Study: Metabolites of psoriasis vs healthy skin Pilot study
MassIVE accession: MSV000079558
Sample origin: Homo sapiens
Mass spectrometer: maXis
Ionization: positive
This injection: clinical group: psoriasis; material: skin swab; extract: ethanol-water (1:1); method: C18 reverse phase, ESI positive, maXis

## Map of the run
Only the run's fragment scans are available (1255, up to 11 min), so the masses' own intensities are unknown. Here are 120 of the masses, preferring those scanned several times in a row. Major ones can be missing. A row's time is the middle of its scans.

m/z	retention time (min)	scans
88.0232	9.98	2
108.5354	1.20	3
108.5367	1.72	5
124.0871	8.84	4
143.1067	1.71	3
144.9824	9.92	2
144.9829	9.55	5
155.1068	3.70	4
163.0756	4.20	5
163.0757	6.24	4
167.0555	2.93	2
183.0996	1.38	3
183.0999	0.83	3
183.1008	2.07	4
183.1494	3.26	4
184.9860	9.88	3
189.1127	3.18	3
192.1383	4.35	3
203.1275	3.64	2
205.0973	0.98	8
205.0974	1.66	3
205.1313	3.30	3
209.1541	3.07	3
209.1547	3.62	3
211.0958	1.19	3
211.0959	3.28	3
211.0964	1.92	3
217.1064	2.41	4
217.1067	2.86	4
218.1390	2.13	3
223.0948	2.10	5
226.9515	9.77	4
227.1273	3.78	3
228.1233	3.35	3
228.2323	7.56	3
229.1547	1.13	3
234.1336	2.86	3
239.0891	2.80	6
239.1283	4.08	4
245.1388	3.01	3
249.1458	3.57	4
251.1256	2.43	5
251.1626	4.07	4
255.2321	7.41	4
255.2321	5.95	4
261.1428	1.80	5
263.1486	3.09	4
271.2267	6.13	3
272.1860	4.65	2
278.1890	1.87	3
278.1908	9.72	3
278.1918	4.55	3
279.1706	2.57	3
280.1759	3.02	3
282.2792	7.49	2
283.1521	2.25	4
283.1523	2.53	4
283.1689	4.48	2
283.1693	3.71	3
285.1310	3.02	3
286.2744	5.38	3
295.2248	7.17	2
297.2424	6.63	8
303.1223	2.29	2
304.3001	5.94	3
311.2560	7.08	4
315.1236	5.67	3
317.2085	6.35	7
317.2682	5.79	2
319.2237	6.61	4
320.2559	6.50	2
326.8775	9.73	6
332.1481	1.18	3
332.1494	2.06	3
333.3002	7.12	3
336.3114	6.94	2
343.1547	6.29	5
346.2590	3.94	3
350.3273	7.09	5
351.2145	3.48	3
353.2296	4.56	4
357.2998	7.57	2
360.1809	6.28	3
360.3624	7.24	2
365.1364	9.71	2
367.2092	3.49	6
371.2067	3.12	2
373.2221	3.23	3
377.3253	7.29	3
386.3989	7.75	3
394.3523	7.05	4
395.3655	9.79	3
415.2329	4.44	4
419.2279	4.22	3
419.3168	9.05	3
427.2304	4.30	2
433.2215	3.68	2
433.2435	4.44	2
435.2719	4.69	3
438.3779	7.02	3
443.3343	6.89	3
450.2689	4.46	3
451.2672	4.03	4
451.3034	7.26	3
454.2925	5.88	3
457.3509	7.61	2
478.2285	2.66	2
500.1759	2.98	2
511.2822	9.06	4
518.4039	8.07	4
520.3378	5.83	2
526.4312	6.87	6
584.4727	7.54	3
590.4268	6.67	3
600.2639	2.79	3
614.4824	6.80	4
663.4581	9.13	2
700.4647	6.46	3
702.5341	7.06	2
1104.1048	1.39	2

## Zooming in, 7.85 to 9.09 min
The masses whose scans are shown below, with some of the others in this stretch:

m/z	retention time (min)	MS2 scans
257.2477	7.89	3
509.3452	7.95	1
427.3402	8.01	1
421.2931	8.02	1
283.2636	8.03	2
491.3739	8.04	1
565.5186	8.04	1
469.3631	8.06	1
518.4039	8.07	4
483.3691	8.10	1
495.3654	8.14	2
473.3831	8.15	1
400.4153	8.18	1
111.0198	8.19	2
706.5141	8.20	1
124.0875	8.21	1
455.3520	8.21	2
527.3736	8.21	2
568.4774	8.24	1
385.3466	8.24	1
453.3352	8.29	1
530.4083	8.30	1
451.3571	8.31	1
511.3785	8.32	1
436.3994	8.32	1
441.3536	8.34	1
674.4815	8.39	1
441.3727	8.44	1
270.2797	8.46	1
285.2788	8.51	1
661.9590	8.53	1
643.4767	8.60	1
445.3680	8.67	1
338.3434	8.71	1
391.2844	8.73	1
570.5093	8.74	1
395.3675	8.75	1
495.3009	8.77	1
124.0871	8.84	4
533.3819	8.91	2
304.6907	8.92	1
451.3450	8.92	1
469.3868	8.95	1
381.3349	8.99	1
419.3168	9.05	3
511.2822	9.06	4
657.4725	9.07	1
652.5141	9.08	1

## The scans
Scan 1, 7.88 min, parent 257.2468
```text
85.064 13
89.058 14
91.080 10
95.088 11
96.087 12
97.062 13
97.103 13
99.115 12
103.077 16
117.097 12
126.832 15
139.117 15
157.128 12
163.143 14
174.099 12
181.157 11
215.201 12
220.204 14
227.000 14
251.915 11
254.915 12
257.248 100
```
The ion is C16H33O2+. A better scan would help confirm this. Much of the strong signal is not assigned to this ion.

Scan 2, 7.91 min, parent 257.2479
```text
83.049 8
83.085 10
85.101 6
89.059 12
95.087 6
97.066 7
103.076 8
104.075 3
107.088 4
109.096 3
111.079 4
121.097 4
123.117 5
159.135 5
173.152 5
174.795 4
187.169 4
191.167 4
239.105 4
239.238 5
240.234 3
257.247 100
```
The ion is C16H33O2+.

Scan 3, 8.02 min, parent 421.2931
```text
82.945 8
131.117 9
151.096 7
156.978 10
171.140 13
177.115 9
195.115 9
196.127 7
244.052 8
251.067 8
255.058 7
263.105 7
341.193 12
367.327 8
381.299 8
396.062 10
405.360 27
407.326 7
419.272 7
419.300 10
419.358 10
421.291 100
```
Best ion formula, uncertain: C23H42NaO5+. This ion alone may not settle the call.

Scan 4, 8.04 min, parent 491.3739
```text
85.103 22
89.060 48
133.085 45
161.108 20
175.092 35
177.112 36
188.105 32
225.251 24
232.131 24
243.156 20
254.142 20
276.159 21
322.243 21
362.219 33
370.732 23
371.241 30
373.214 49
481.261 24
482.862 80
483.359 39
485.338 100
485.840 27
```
Best ion formula, uncertain: C30H51O5+. Much of the strong signal is not assigned to this ion.

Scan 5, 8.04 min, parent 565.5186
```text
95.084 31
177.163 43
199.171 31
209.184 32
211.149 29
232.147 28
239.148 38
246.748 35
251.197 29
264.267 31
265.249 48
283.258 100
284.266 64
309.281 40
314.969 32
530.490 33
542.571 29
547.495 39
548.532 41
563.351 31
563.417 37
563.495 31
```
Best ion formula, uncertain: C36H69O4+. A better scan would help confirm this. Much of the strong signal is not assigned to this ion.

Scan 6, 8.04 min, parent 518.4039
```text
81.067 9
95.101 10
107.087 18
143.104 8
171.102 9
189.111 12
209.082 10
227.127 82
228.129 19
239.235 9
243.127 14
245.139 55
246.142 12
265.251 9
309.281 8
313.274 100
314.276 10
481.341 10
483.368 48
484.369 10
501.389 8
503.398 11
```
Best ion formula, uncertain: C28H56NO7+.
Peak formulas, by exact mass: m/z 171.102 C9H15O3+ | m/z 189.111 C9H17O4+ | m/z 209.082 C11H13O4+ | m/z 227.127 C12H19O4+ | m/z 245.139 C12H21O5+ | m/z 313.274 C19H37O3+ | m/z 483.368 C28H51O6+

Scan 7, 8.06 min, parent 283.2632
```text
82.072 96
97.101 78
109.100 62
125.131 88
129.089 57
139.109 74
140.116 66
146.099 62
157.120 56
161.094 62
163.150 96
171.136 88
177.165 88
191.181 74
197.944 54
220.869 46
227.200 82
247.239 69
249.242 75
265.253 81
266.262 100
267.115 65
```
The ion is C18H35O2+. Much of the strong signal is not assigned to this ion.

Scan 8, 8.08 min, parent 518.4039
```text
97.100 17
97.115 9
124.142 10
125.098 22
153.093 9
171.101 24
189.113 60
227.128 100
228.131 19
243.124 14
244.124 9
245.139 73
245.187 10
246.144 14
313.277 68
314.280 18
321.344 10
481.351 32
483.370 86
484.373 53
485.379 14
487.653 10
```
Best ion formula, uncertain: C28H56NO7+. A better scan would help confirm this.

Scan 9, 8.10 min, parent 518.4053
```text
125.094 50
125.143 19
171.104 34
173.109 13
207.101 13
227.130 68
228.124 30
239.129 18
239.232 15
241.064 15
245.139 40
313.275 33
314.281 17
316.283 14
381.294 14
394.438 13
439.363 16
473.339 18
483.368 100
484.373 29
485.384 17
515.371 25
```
Best ion formula, uncertain: C28H56NO7+.

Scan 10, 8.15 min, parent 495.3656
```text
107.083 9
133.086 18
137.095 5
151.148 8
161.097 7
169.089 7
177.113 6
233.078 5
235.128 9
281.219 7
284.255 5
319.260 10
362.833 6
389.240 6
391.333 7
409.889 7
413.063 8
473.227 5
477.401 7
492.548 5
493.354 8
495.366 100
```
The ion is C27H52NaO6+. This ion alone may not settle the call.

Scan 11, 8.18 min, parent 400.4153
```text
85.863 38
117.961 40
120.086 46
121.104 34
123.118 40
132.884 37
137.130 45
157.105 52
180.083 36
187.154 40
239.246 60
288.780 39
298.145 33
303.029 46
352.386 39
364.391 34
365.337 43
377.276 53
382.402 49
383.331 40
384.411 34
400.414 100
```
Best ion formula, uncertain: C25H54NO2+. Much of the strong signal is not assigned to this ion.

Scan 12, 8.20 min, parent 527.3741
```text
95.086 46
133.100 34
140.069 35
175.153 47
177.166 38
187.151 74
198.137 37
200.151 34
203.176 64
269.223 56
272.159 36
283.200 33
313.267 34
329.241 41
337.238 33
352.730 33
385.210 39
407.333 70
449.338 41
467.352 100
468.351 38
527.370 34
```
Best ion formula, uncertain: C33H51O5+. A better scan would help confirm this. Much of the strong signal is not assigned to this ion.

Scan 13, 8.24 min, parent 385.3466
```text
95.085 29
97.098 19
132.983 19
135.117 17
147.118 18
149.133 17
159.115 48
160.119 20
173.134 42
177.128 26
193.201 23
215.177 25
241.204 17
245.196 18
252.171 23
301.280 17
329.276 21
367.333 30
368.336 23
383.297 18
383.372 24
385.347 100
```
Best ion formula, uncertain: C27H45O+. Much of the strong signal is not assigned to this ion.

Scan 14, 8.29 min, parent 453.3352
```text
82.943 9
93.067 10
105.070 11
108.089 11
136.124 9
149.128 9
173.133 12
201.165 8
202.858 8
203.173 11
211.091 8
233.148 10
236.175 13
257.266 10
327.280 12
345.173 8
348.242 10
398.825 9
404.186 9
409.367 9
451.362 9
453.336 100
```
The ion is C28H46NaO3+. This ion alone may not settle the call.

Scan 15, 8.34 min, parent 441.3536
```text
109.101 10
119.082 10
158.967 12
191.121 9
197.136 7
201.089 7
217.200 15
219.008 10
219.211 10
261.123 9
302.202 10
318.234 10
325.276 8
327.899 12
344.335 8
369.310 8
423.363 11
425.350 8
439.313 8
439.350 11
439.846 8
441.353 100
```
Best ion formula, uncertain: C24H50NaO5+. This ion alone may not settle the call.

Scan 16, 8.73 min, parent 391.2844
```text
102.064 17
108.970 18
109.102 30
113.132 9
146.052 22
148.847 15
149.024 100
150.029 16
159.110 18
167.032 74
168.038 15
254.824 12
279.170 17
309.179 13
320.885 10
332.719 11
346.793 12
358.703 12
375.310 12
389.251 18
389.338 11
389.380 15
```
Likely formula C24H38O4 ([M+H]+, ion C24H39O4+). Much of the strong signal is not assigned to this ion.

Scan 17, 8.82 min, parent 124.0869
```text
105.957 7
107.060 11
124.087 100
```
Likely formula C6H9N3 ([M+H]+, ion C6H10N3+). A better scan would help confirm this. Estimated probability 0.92.
Peak formulas, by exact mass: m/z 107.060 C6H7N2+ | m/z 124.087 C6H10N3+ precursor
Candidates for C6H9N3 [M+H]+, with the chance of each: 2-amino-4,6-dimethylpyrimidine, Cc1cc(C)nc(N)n1: 0.41 | 2,5-dimethylpyrimidin-4-amine, Cc1ncc(C)c(N)n1: 0.04 | not listed: 0.55

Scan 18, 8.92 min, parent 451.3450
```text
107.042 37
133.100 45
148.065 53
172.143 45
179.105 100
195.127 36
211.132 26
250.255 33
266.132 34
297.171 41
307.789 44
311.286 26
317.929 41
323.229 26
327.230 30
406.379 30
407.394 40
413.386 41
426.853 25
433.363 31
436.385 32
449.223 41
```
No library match. No formula scored well.

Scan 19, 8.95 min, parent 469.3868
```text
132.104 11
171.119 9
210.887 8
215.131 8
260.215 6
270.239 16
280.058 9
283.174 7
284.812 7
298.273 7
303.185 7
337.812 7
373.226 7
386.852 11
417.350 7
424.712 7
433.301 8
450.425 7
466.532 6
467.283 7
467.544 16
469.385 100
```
Best ion formula, uncertain: C26H54NaO5+. This ion alone may not settle the call.

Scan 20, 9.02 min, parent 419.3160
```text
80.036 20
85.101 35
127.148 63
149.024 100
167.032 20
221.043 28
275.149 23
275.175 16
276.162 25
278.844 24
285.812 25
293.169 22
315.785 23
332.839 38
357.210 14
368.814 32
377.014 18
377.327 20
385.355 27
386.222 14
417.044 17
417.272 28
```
Likely formula C26H42O4 ([M+H]+, ion C26H43O4+). Much of the strong signal is not assigned to this ion.

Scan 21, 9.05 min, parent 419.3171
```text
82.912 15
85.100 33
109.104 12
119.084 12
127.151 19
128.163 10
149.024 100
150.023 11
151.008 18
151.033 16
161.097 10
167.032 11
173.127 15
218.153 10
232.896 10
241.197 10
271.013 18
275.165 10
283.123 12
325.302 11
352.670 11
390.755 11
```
The ion is C26H43O4+.

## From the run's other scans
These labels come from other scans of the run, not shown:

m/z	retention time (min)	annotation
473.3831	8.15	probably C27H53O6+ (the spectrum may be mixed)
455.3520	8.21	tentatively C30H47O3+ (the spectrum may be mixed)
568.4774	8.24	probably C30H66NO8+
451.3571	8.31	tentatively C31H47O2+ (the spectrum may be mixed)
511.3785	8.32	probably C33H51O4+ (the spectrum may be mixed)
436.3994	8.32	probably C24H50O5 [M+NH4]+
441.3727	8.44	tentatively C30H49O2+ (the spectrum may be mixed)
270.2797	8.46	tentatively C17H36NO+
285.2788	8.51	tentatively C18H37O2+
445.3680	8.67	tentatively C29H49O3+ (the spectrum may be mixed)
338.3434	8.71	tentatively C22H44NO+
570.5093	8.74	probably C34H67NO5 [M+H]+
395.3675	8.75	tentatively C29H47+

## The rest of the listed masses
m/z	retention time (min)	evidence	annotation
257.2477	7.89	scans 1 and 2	probably C16H33O2+ (the spectrum may be mixed)
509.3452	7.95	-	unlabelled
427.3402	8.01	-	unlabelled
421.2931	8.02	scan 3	tentatively C23H42NaO5+
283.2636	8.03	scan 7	probably C18H35O2+ (the spectrum may be mixed)
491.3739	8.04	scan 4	tentatively C30H51O5+ (the spectrum may be mixed)
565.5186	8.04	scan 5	tentatively C36H69O4+ (the spectrum may be mixed)
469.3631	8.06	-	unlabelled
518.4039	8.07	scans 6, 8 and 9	tentatively C28H56NO7+
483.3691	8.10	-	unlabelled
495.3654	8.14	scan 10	probably C27H52NaO6+
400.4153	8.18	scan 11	tentatively C25H54NO2+ (the spectrum may be mixed)
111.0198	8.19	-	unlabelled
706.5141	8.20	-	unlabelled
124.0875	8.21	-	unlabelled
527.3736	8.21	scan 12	tentatively C33H51O5+ (the spectrum may be mixed)
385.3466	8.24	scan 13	tentatively C27H45O+ (the spectrum may be mixed)
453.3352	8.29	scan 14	probably C28H46NaO3+
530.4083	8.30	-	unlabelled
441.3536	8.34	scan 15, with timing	probably [M+Na]+ of the molecule that gives 436.3994 (C24H50O5)
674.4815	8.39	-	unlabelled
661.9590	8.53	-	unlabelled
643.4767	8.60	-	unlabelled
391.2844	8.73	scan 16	probably C24H38O4 [M+H]+ (the spectrum may be mixed)
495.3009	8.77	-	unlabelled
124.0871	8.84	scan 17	probably C6H9N3 [M+H]+
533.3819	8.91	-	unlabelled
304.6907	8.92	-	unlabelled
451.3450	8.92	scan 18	unlabelled
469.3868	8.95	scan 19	tentatively C26H54NaO5+
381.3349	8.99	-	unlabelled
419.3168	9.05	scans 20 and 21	probably C26H42O4 [M+H]+ (the spectrum may be mixed)
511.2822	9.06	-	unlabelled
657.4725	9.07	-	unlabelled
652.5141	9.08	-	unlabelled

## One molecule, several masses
- At 8.32 min, 2 masses probably come from one molecule, C24H50O5: 436.3994 [M+NH4]+ and 441.3536 [M+Na]+.